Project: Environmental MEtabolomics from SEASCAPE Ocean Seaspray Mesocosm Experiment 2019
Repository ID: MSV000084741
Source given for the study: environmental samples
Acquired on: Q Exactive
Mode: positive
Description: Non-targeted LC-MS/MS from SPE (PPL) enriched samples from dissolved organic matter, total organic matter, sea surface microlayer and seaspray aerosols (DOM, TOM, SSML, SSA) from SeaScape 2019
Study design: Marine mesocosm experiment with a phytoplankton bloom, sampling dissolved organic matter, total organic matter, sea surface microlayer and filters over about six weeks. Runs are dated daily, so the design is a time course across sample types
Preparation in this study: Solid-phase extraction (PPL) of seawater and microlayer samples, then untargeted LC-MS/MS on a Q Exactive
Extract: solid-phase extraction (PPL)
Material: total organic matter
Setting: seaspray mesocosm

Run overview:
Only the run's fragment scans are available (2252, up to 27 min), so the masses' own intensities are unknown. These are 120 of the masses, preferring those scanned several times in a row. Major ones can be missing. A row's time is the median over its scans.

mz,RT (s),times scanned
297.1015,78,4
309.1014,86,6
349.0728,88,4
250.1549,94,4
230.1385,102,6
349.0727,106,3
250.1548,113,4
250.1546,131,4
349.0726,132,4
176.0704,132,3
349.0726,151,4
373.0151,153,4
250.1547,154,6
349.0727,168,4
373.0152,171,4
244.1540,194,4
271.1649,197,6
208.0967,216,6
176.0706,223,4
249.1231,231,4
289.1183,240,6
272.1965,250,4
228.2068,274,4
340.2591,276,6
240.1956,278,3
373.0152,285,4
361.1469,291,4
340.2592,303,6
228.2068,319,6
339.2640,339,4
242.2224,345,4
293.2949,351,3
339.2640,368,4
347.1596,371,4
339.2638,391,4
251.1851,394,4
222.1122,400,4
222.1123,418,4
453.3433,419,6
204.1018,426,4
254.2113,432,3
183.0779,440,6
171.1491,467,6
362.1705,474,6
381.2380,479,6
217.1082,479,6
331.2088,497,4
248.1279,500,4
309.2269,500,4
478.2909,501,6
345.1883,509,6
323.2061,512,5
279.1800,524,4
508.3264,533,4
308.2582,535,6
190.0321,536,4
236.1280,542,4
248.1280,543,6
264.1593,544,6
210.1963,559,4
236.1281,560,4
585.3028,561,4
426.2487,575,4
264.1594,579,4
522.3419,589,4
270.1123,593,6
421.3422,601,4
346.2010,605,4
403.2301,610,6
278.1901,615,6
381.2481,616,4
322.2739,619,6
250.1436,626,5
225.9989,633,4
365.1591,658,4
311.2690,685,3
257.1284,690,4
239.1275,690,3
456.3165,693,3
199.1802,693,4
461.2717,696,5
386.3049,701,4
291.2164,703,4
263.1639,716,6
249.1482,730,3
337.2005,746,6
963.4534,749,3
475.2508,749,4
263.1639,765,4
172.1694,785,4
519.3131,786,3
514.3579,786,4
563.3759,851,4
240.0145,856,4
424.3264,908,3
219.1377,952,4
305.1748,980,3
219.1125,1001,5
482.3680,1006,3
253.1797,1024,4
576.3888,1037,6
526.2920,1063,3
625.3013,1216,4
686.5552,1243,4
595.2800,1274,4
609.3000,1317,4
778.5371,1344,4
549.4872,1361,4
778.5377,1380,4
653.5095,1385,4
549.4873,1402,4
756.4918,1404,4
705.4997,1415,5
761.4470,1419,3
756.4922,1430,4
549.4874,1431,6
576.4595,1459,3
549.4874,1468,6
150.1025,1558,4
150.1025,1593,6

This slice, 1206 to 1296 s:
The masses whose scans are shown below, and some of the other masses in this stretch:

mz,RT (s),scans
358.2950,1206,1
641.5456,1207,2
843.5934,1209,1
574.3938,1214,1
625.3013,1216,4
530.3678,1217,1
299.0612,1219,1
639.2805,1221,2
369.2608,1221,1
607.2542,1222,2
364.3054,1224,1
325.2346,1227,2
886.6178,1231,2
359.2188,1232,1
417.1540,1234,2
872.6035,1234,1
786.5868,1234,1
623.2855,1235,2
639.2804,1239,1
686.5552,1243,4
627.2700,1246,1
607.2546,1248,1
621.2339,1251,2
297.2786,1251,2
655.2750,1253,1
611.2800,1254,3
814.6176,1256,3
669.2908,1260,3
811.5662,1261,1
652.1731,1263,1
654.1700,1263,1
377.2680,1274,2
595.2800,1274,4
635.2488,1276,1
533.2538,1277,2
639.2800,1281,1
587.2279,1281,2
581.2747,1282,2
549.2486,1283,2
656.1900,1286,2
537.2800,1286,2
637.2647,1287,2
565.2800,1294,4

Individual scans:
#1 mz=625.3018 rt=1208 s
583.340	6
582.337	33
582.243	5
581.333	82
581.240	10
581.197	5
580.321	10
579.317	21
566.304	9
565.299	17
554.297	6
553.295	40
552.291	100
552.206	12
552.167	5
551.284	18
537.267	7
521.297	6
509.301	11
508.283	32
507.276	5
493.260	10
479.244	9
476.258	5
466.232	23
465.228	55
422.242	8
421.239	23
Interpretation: Ion formula C36H41N4O6+; adduct and structure open. A better scan would help confirm this.

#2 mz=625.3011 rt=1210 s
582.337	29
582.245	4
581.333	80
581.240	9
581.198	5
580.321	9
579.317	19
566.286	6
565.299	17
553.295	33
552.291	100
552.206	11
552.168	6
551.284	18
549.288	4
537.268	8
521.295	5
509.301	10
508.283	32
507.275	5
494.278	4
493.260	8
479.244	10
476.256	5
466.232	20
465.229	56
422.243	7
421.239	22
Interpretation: Tentative composition C36H41N4O6+. A better scan would help confirm this.

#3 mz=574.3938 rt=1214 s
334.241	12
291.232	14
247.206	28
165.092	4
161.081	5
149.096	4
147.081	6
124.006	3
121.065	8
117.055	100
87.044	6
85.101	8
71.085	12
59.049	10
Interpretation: [M+NH4]+ of C30H52O9; a weak lead is CCCCCCCCCc1ccc(OCCOCCOCCOCCOCCOCCOCC(=O)OC)cc1 or something close to it. (p = 0.53).
Peak assignments:
  59.049 = C3H7O+
  71.085 = C5H11+
  85.101 = C6H13+
  87.044 = C4H7O2+
  117.055 = C5H9O3+
  121.065 = C8H9O+
  147.081 = C10H11O+
  149.096 = C10H13O+
  161.081 = C7H13O4+
  165.092 = C10H13O2+
  247.206 = C17H27O+
  291.232 = C19H31O2+
Ranked candidates for C30H52O9 [M+NH4]+:
  CCCCCCCCCc1ccc(OCCOCCOCCOCCOCCOCCOCC(=O)OC)cc1 41%
  CCCCCCCCCc1ccc(OCCOCCOCCOCCOCCOCCOCCC(=O)O)cc1 19%
  something else 40%

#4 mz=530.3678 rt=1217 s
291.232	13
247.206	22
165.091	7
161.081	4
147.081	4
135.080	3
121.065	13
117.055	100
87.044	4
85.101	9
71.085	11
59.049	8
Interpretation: [M+NH4]+ of C28H48O8; a weak lead is CCCCCCCCCc1ccc(OCCOCCOCCOCCOCCOCC(=O)OC)cc1 or something close to it. (p = 0.51).
Peak assignments:
  59.049 = C3H7O+
  71.085 = C5H11+
  85.101 = C6H13+
  87.044 = C4H7O2+
  117.055 = C5H9O3+
  121.065 = C8H9O+
  147.081 = C10H11O+
  161.081 = C7H13O4+
  165.091 = C10H13O2+
  247.206 = C17H27O+
  291.232 = C19H31O2+
Ranked candidates for C28H48O8 [M+NH4]+:
  CCCCCCCCCc1ccc(OCCOCCOCCOCCOCCOCC(=O)OC)cc1 27%
  CCCCCCC(C)(C)c1ccc(OCCOCCOCCOCCOCCOCC(=O)OC)cc1 (in silico) 9%
  something else 64%

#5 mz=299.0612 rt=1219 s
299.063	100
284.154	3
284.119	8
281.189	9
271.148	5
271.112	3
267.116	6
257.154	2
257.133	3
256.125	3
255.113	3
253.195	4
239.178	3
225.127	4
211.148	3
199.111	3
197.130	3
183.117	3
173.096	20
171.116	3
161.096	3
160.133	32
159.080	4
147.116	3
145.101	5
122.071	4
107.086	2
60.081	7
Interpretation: Low-mass fragments fit 60.081 C3H10N+.

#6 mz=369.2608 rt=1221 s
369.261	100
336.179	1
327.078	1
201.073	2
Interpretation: Tentative composition C19H38NaO5+. (p = 0.62).
Peak assignments:
  201.073 = C7H14NaO5+ loss of C12H24
  369.261 = C19H38NaO5+ precursor

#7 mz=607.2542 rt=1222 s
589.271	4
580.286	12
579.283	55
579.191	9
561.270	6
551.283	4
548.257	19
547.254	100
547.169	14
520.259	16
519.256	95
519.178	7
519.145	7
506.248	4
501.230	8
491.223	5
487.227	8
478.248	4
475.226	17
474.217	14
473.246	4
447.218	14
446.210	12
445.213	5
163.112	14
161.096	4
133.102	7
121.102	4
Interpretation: Tentative composition C35H35N4O6+.

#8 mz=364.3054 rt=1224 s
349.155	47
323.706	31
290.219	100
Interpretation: Tentative composition C19H42NO5+. A better scan would help confirm this.

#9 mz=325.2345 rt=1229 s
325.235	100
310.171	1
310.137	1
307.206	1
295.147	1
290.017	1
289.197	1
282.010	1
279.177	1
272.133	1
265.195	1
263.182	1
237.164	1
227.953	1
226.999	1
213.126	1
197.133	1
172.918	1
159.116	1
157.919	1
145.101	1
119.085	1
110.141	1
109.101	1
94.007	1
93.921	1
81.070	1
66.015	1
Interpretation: Tentative composition C17H34NaO4+. A better scan would help confirm this.

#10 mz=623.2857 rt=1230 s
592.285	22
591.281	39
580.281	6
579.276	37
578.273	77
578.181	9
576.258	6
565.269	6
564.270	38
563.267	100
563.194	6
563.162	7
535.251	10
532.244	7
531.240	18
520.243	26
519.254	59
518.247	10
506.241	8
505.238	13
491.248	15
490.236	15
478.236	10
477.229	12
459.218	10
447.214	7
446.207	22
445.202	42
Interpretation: Tentative composition C36H39N4O6+.

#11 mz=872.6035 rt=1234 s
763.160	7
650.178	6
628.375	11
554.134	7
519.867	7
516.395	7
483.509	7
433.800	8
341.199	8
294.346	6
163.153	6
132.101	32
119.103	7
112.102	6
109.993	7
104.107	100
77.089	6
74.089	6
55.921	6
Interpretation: Low-mass fragments fit 132.101 C6H14NO2+, 104.107 C5H14NO+.

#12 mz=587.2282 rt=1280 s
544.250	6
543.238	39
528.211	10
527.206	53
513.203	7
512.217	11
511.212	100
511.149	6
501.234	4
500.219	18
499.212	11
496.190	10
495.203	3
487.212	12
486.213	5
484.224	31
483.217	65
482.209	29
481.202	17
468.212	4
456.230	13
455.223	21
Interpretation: Tentative composition C35H31N4O5+. A better scan would help confirm this. (p = 0.73).
Peak assignments:
  455.223 = C31H27N4+ loss of C4H4O5
  456.230 = C31H28N4+•
  481.202 = C32H25N4O+ loss of C3H6O4
  484.224 = C32H28N4O+•
  487.212 = C31H27N4O2+ loss of C4H4O3
  496.190 = C34H26NO3+ loss of CH5N3O2
  499.212 = C32H27N4O2+ loss of C3H4O3
  500.219 = C32H28N4O2+•
  511.212 = C33H27N4O2+ loss of C2H4O3
  527.206 = C33H27N4O3+ loss of C2H4O2
  543.238 = C34H31N4O3+ loss of CO2
Ranked candidates for C35H30N4O5 [M+H]+:
  C=CC1=C(C)c2cc3[nH]c(c(C=CC(=O)O)c3C)c3c4nc(cc5[nH]c(cc1n2)c(C)c5C=C)C(C)=C4C(=O)C3C(=O)OC 27%
  something else 73%

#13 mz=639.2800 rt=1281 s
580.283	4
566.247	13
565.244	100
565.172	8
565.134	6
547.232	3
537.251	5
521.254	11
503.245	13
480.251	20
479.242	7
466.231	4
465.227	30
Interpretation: Tentative composition C36H39N4O7+. (p = 0.61).
Peak assignments:
  565.244 = C33H33N4O5+ loss of C3H6O2

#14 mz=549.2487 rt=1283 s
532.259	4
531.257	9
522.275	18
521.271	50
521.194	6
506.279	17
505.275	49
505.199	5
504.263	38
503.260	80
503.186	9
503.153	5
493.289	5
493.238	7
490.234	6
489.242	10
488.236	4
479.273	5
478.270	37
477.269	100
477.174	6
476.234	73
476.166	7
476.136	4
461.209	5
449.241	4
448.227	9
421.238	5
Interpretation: Tentative composition C33H33N4O4+. A better scan would help confirm this.

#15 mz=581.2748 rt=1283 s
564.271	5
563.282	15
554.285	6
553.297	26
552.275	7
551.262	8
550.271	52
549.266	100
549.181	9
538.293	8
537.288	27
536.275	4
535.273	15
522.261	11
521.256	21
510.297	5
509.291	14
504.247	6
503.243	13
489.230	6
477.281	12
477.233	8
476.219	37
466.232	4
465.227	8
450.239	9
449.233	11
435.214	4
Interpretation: Tentative composition C34H37N4O5+. A better scan would help confirm this.

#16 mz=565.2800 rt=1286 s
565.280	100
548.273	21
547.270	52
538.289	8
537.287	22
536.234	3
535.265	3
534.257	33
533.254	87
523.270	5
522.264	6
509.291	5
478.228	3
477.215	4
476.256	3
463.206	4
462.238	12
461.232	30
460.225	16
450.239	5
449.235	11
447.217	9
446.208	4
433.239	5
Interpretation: Ion C34H37N4O4+, likely [M+H]+ of C34H36N4O4; structure open. (p = 0.81).
Peak assignments:
  446.208 = C26H28N3O4+ loss of C8H9N
  447.217 = C29H27N4O+ loss of C5H10O3
  449.235 = C31H31NO2+•
  460.225 = C30H28N4O+•
  461.232 = C30H29N4O+ loss of C4H8O3
  509.291 = C32H37N4O2+ loss of C2O2
  523.270 = C32H35N4O3+ loss of C2H2O
  533.254 = C33H33N4O3+ loss of CH4O
  537.287 = C33H37N4O3+ loss of CO
  547.270 = C34H35N4O3+ loss of H2O
  565.280 = C34H37N4O4+ precursor
Ranked candidates for C34H36N4O4 [M+H]+:
  C=Cc1c(C)c2cc3nc(c4c5nc(cc6[nH]c(cc1[nH]2)c(C)c6CC)C(C)=C5COC4=O)C(CCC(=O)OC)C3C 16%
  C=Cc1c2[nH]c(c1C)C=C1NC(=C3c4[nH]c(c(C)c4C(=O)C3C(=O)OC)C=c3[nH]c(c(C=O)c3CC)=C2)C(CC)C1C 6%
  C=Cc1c2[nH]c(c1C)C=C1NC(=C3c4[nH]c(c(C)c4C(=O)C3C=O)C=c3[nH]c(c(C)c3CC)=C2)C(CCC(=O)O)C1C 6%
  something else 72%

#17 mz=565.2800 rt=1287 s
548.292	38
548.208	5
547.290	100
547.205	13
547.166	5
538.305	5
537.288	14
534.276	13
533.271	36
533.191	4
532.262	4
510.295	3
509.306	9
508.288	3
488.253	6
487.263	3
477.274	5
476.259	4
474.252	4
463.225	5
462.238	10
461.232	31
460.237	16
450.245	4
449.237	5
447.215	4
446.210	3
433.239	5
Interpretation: Tentative composition C34H37N4O4+.

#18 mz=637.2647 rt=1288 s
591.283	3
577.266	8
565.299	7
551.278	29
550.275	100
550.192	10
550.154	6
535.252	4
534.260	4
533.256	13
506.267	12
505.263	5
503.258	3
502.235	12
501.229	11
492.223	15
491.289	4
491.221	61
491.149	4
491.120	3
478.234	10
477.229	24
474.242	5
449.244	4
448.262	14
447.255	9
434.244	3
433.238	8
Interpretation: Tentative composition C36H37N4O7+. This ion alone may not settle the call. (p = 0.57).
Peak assignments:
  474.242 = C33H32NO2+ loss of C3H5N3O5
  477.229 = C30H29N4O2+ loss of C6H8O5
  491.149 = C31H23O6+ loss of C5H14N4O
  506.267 = C34H36NO3+ loss of C2HN3O4
  533.256 = C35H35NO4+•

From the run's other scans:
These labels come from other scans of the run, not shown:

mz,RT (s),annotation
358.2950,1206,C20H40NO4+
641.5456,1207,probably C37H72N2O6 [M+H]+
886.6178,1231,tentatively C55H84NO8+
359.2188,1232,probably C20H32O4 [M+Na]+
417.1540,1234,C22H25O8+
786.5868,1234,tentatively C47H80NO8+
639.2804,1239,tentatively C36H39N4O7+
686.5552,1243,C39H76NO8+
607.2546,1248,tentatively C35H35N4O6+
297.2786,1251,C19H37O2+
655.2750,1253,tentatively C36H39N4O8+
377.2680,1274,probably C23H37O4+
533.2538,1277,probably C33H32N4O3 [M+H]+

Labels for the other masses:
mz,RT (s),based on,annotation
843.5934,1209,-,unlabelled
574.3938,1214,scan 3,"tentatively CCCCCCCCCc1ccc(OCCOCCOCCOCCOCCOCCOCC(=O)OC)cc1 or an isomer, C30H52O9 [M+NH4]+, usually a lab contaminant"
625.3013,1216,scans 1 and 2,probably C36H41N4O6+
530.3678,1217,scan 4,"tentatively CCCCCCCCCc1ccc(OCCOCCOCCOCCOCCOCC(=O)OC)cc1 or an isomer, C28H48O8 [M+NH4]+, usually a lab contaminant"
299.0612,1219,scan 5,unlabelled
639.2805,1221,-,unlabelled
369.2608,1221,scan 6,tentatively C19H38NaO5+
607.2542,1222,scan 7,tentatively C35H35N4O6+
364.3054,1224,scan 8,tentatively C19H42NO5+
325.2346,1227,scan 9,tentatively C17H34NaO4+
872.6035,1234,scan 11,unlabelled
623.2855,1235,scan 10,tentatively C36H39N4O6+
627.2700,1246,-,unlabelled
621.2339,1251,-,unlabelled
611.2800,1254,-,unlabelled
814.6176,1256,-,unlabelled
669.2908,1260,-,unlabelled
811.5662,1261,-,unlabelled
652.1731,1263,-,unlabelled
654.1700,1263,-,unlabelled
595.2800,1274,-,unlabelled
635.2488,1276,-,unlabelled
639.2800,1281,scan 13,tentatively C36H39N4O7+
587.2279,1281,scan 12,tentatively C35H31N4O5+
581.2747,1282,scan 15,tentatively C34H37N4O5+
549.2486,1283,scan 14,tentatively C33H33N4O4+
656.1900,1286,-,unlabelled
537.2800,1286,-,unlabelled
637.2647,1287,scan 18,tentatively C36H37N4O7+
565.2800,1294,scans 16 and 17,probably C34H36N4O4 [M+H]+